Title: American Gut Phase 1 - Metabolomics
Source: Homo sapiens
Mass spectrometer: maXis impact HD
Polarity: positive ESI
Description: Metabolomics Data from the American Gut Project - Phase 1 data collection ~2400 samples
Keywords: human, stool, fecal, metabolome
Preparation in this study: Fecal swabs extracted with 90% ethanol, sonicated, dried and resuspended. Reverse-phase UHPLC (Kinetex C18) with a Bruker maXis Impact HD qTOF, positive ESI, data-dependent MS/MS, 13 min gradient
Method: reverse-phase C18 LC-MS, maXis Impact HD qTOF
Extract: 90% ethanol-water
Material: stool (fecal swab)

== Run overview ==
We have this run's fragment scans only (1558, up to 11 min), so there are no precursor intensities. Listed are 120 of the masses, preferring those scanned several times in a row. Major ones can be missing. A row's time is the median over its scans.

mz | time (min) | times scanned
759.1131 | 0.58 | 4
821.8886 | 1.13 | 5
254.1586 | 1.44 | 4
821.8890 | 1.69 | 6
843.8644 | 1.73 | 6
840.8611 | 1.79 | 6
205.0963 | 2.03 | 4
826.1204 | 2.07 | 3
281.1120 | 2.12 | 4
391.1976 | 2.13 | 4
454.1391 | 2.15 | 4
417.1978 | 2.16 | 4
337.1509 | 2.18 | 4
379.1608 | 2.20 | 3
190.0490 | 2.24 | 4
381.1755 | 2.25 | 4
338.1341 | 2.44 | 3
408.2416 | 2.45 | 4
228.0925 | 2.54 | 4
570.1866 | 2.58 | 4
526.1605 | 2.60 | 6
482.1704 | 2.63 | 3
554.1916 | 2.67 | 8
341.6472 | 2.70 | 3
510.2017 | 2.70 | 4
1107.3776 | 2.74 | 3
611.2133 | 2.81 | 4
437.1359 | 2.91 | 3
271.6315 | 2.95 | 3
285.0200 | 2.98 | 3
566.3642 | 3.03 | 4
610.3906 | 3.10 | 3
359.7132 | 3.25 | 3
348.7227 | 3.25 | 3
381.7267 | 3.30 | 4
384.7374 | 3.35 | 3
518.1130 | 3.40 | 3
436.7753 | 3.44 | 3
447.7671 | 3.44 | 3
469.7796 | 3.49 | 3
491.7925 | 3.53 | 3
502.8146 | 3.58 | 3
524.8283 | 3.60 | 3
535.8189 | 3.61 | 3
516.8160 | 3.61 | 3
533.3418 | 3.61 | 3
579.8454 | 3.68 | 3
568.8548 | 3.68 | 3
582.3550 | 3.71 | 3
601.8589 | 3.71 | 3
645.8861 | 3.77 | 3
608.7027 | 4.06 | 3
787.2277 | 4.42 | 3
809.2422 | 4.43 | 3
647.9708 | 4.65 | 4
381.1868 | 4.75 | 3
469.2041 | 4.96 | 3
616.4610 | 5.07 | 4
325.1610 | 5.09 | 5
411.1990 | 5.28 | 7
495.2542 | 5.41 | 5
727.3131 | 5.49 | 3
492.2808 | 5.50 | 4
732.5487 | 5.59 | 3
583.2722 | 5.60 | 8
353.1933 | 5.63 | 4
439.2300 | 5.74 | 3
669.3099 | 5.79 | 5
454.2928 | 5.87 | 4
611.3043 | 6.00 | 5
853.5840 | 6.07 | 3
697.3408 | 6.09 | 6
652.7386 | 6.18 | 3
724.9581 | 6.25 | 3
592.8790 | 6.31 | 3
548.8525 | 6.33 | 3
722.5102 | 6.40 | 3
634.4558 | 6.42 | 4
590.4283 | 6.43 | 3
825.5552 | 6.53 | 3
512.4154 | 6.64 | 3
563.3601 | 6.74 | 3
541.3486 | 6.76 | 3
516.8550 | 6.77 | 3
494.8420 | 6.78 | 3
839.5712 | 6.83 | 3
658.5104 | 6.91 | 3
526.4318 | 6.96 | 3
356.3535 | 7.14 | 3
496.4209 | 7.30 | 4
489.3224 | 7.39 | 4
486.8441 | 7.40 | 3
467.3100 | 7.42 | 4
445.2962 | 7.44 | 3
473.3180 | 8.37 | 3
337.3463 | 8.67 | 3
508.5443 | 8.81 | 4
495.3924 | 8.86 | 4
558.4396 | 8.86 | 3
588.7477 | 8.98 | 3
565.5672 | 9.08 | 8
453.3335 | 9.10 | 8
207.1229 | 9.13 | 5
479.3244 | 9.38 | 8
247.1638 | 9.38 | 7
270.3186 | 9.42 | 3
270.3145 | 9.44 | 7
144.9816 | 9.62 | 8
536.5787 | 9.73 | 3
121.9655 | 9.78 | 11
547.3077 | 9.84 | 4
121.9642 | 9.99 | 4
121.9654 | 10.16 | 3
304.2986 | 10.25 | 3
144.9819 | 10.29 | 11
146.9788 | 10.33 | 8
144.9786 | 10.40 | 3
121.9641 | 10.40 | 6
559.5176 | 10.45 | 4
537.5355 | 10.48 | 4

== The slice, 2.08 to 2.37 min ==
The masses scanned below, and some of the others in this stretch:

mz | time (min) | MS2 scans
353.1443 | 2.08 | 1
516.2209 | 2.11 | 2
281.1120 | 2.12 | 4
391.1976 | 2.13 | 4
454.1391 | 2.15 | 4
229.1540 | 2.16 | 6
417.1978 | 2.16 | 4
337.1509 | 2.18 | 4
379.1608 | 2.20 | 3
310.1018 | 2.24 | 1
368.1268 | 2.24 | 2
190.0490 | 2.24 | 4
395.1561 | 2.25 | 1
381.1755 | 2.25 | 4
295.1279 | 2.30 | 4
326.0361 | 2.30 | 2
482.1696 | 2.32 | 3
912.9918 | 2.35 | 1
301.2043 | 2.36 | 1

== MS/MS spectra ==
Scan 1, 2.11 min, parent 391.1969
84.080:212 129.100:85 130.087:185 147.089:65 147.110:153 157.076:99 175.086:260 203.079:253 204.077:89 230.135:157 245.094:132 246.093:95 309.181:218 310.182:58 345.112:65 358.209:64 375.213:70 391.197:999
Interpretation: Ion formula probably C19H27N4O5+. A better scan would help confirm this.
Peak assignments:
84.080 = C5H10N+
130.087 = C6H12NO2+
157.076 = C10H9N2+
175.086 = C10H11N2O+
204.077 = C10H10N3O2+ loss of C9H17NO3
245.094 = C16H11N3+•
309.181 = C16H25N2O4+ loss of C3H2N2O
391.197 = C19H27N4O5+ (precursor)
Ranked candidates for C19H26N4O5 [M+H]+:
NCCCCC(NC(=O)CC1NC(=O)C(Cc2ccccc2)NC1=O)C(=O)O (in silico) 0.12
none of these 0.88

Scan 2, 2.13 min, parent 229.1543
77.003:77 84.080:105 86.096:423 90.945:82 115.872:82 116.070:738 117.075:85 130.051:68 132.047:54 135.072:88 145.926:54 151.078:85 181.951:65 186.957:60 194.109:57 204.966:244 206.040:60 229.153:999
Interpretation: Ion C11H21N2O3+, likely [M+H]+ of C11H20N2O3; structure open. Likely class: Carboxylic acids and derivatives. A better scan would help confirm this.
Peak assignments:
84.080 = C5H10N+ loss of C6H11NO3
86.096 = C5H12N+ loss of C6H9NO3
116.070 = C5H10NO2+ loss of C6H11NO
229.153 = C11H21N2O3+ (precursor)
Ranked candidates for C11H20N2O3 [M+H]+:
H-Ile-Pro-OH, CCC(C)C(N)C(=O)N1CCCC1C(=O)O 0.06
Leucylproline, CC(C)CC(N)C(=O)N1CCCC1C(=O)O 0.05
none of these 0.89

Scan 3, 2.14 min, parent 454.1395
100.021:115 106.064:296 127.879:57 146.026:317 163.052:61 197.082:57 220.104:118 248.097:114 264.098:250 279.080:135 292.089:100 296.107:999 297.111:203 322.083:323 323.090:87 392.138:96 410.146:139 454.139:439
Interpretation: No confident formula. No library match.

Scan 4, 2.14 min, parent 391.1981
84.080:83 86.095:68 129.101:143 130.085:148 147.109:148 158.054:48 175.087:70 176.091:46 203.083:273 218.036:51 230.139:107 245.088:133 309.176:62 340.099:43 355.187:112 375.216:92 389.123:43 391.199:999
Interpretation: Ion formula probably C19H27N4O5+. A better scan would help confirm this.

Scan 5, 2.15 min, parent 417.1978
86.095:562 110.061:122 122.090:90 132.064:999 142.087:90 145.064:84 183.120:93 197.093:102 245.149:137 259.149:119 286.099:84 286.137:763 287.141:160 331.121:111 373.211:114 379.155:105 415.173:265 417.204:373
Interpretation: Ion C17H29N4O8+, likely [M+H]+ of C17H28N4O8; structure open.
Peak assignments:
132.064 = C5H10NO3+
145.064 = C10H9O+
197.093 = C12H11N3+•
245.149 = C11H21N2O4+ loss of C6H8N2O4
286.137 = C12H20N3O5+ loss of C5H9NO3
Ranked candidates for C17H28N4O8 [M+H]+:
CCC(C)C(NC(=O)C(CC(=O)O)NC(=O)CN)C(=O)N1CC(O)CC1C(=O)O (in silico) 0.13
CCC(C)C(NC=O)C(=O)NCC(=O)NC(CO)C(=O)N1CC(O)CC1C(=O)O (in silico) 0.03
none of these 0.84

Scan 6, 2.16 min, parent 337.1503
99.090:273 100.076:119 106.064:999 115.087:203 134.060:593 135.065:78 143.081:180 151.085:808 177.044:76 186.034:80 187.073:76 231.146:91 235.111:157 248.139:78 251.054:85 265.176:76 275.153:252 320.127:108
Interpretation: Ion formula probably C15H21N4O5+.
Peak assignments:
99.090 = C5H11N2+
100.076 = C5H10NO+
106.064 = C7H8N+
115.087 = C5H11N2O+
134.060 = C8H8NO+
143.081 = C6H11N2O2+ loss of C9H10N2O3
151.085 = C8H11N2O+ loss of C7H10N2O4
248.139 = C13H18N3O2+ loss of C2H3NO3

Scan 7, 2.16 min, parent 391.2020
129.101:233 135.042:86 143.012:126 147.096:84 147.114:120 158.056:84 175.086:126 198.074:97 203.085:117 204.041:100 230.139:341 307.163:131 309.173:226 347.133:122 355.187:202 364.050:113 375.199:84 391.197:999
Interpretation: No confident formula. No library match.

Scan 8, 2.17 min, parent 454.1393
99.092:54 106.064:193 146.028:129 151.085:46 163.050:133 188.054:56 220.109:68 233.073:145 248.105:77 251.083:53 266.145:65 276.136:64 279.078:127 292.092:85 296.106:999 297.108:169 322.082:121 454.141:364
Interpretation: By mass alone: 106.064 C7H8N+, 99.092 C5H11N2+. No confident formula. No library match.

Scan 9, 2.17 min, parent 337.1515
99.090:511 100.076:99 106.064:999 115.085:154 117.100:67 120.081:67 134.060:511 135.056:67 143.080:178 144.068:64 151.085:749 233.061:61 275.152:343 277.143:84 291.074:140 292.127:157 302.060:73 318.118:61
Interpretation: By mass alone: 120.081 C8H10N+, 106.064 C7H8N+, 100.076 C5H10NO+. No confident formula. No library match.

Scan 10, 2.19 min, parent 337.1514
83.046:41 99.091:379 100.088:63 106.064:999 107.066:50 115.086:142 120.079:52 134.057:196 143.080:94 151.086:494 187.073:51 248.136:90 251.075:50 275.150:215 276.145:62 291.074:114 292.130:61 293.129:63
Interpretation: Ion formula probably C15H21N4O5+.
Peak assignments:
99.091 = C5H11N2+
106.064 = C7H8N+
115.086 = C5H11N2O+
143.080 = C6H11N2O2+ loss of C9H10N2O3
151.086 = C8H11N2O+ loss of C7H10N2O4
251.075 = C10H11N4O4+ loss of C5H10O
275.150 = C14H19N4O2+ loss of CH2O3
292.130 = C14H18N3O4+ loss of CH3NO

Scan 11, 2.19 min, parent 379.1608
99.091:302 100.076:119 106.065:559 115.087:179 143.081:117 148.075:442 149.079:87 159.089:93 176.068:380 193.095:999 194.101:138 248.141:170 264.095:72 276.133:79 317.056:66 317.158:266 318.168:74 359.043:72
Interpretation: Ion formula probably C17H23N4O6+.
Peak assignments:
99.091 = C5H11N2+
100.076 = C5H10NO+
106.065 = C7H8N+
143.081 = C6H11N2O2+
148.075 = C9H10NO+
248.141 = C15H20O3+•
276.133 = C14H18N3O3+ loss of C3H5NO3
317.158 = C16H21N4O3+ loss of CH2O3

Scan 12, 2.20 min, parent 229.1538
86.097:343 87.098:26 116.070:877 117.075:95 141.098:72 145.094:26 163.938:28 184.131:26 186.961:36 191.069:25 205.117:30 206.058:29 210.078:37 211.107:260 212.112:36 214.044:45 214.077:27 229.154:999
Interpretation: Ion C11H21N2O3+, likely [M+H]+ of C11H20N2O3; structure open. Likely class: Carboxylic acids and derivatives. A better scan would help confirm this.
Peak assignments:
86.097 = C5H12N+ loss of C6H9NO3
116.070 = C5H10NO2+ loss of C6H11NO
229.154 = C11H21N2O3+ (precursor)

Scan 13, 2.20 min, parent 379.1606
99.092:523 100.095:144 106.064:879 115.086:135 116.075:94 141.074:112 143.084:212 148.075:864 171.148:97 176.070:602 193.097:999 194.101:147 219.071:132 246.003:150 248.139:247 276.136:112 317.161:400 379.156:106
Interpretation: Ion formula probably C17H23N4O6+.
Peak assignments:
99.092 = C5H11N2+
115.086 = C5H11N2O+
148.075 = C9H10NO+
171.148 = C9H19N2O+
176.070 = C10H10NO2+
193.097 = C10H13N2O2+ loss of C7H10N2O4
219.071 = C6H11N4O5+ loss of C11H12O
248.139 = C13H18N3O2+ loss of C4H5NO4
317.161 = C16H21N4O3+ loss of CH2O3
379.156 = C17H23N4O6+ (precursor)

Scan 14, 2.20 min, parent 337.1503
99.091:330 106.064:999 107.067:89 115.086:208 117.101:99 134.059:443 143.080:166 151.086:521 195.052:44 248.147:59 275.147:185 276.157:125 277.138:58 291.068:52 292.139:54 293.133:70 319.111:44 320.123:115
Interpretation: Ion formula probably C15H21N4O5+.
Peak assignments:
99.091 = C5H11N2+
106.064 = C7H8N+
115.086 = C5H11N2O+
134.059 = C8H8NO+
151.086 = C8H11N2O+ loss of C7H10N2O4
195.052 = C7H7N4O3+ loss of C8H14O2
276.157 = C14H20N4O2+•
320.123 = C15H18N3O5+ loss of NH3

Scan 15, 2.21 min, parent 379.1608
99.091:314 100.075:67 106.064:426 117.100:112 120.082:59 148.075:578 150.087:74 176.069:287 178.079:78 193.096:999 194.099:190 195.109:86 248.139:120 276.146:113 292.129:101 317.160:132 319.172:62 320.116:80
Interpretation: Ion formula probably C17H23N4O6+.
Peak assignments:
99.091 = C5H11N2+
100.075 = C5H10NO+
106.064 = C7H8N+
148.075 = C9H10NO+
150.087 = C4H12N3O3+
176.069 = C8H8N4O+•
193.096 = C10H13N2O2+ loss of C7H10N2O4
195.109 = C5H15N4O4+ loss of C12H8O2
248.139 = C13H18N3O2+ loss of C4H5NO4
276.146 = C15H20N2O3+•
292.129 = C14H18N3O4+ loss of C3H5NO2
317.160 = C16H21N4O3+ loss of CH2O3

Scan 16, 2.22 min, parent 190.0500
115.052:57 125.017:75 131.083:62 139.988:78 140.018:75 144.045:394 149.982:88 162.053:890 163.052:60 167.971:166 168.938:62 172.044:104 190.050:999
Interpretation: Composition C10H8NO3+; not identified further. A better scan would help confirm this.

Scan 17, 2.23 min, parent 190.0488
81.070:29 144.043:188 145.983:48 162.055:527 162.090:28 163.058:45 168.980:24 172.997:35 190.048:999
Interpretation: Tentatively Kynurenic acid, O=C(O)c1cc(=O)c2ccccc2[nH]1 (C10H7NO3, [M+H]+). A better scan would help confirm this.
Peak assignments:
162.055 = C9H8NO2+ loss of CO
190.048 = C10H8NO3+ (precursor)
Ranked candidates for C10H7NO3 [M+H]+:
Kynurenic acid, O=C(O)c1cc(=O)c2ccccc2[nH]1 0.52
8-hydroxy-2-quinolinecarboxylic acid, O=C(O)c1ccc2cccc(O)c2n1 0.10
none of these 0.38

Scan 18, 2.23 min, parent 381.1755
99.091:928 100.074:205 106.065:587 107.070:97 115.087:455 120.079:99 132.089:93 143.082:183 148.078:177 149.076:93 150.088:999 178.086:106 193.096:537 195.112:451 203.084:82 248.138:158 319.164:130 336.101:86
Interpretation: By mass alone: 115.087 C5H11N2O+, 106.065 C7H8N+, 99.091 C5H11N2+. No confident formula. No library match.

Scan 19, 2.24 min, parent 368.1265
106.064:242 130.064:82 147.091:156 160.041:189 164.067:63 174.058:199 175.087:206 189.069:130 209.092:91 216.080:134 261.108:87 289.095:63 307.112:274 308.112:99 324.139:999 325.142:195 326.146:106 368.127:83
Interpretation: Ion C16H22N3O5S+, likely [M+H]+ of C16H21N3O5S; structure open.

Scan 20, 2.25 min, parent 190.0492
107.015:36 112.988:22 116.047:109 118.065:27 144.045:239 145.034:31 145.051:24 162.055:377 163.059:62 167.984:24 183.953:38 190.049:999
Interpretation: [M+H]+ of C10H7NO3, probably Kynurenic acid, O=C(O)c1cc(=O)c2ccccc2[nH]1. Likely class: Quinolines and derivatives.
Peak assignments:
118.065 = C8H8N+ loss of C2O3
144.045 = C9H6NO+ loss of CH2O2
162.055 = C9H8NO2+ loss of CO
190.049 = C10H8NO3+ (precursor)
Ranked candidates for C10H7NO3 [M+H]+:
Kynurenic acid, O=C(O)c1cc(=O)c2ccccc2[nH]1 0.77
8-hydroxy-2-quinolinecarboxylic acid, O=C(O)c1ccc2cccc(O)c2n1 0.05
none of these 0.18

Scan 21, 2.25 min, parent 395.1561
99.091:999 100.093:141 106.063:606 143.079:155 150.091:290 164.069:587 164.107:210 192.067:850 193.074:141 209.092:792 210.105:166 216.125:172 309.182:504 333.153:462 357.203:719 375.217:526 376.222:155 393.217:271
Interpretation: By mass alone: 150.091 C9H12NO+, 99.091 C5H11N2+. No confident formula. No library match.

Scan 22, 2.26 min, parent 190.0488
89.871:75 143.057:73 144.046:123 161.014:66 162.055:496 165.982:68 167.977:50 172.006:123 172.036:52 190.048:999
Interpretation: Composition C10H8NO3+; not identified further. A better scan would help confirm this.

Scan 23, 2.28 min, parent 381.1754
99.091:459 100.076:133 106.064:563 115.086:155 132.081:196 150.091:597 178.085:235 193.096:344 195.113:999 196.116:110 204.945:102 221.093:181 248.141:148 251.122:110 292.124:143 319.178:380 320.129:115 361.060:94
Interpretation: By mass alone: 132.081 C9H10N+, 115.086 C5H11N2O+, 99.091 C5H11N2+. No confident formula. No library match.

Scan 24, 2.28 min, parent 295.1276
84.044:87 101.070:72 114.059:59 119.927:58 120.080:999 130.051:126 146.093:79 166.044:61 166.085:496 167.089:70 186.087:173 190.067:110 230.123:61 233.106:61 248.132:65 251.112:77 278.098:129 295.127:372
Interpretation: Tentatively Glutamylphenylalanine, NC(CCC(=O)NC(Cc1ccccc1)C(=O)O)C(=O)O (C14H18N2O5, [M+H]+). Likely class: Carboxylic acids and derivatives.
Peak assignments:
84.044 = C4H6NO+
101.070 = C4H9N2O+ loss of C10H10O4
120.080 = C8H10N+ loss of C6H9NO5
166.085 = C9H12NO2+ loss of C5H7NO3
295.127 = C14H19N2O5+ (precursor)
Ranked candidates for C14H18N2O5 [M+H]+:
Glutamylphenylalanine, NC(CCC(=O)NC(Cc1ccccc1)C(=O)O)C(=O)O 0.57
none of these 0.43

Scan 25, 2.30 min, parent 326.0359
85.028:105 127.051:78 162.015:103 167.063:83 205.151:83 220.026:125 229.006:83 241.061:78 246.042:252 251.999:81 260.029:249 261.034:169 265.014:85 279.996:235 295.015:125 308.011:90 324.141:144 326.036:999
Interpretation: Ion formula probably C11H12N5O3S2+. A better scan would help confirm this.

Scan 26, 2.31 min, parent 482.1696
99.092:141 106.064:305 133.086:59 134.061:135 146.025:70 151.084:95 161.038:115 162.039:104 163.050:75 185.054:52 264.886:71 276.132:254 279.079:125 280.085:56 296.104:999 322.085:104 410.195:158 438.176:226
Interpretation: By mass alone: 133.086 C6H13O3+, 106.064 C7H8N+, 99.092 C5H11N2+. No confident formula. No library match.

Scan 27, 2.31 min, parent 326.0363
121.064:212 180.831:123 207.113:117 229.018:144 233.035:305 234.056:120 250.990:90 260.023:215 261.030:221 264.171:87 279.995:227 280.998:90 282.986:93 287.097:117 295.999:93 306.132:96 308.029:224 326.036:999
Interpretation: Ion formula probably C11H12N5O3S2+. A better scan would help confirm this.

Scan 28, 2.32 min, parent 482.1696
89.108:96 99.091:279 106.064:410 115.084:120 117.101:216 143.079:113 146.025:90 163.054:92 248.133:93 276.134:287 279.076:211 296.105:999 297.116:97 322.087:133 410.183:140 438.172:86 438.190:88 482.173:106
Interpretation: By mass alone: 117.101 C5H13N2O+, 106.064 C7H8N+, 99.091 C5H11N2+, 89.108 C4H13N2+. No confident formula. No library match.

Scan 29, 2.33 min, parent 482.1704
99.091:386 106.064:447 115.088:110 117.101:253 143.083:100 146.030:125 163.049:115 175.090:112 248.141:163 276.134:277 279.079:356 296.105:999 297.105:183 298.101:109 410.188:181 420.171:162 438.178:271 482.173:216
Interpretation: Losses from the precursor: CO2 to 438.178. By mass alone: 99.091 C5H11N2+. No confident formula. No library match.

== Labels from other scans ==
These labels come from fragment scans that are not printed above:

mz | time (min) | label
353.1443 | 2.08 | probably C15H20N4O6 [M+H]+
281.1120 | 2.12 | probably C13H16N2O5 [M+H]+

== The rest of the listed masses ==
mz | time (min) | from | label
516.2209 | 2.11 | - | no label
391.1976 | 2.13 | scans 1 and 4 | tentatively C19H27N4O5+
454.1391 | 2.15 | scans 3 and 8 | no label
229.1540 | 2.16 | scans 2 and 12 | probably C11H20N2O3 [M+H]+
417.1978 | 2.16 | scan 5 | probably C17H28N4O8 [M+H]+
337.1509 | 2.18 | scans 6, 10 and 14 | tentatively C15H21N4O5+
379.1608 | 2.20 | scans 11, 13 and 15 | tentatively C17H23N4O6+
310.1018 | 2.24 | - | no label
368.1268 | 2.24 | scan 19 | probably C16H21N3O5S [M+H]+
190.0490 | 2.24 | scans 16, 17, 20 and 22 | likely Kynurenic acid, C10H7NO3 [M+H]+
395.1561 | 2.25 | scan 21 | no label
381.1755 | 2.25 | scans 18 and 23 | no label
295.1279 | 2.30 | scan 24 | tentatively Glutamylphenylalanine, C14H18N2O5 [M+H]+
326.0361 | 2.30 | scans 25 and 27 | tentatively C11H12N5O3S2+
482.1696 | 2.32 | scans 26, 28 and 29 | no label
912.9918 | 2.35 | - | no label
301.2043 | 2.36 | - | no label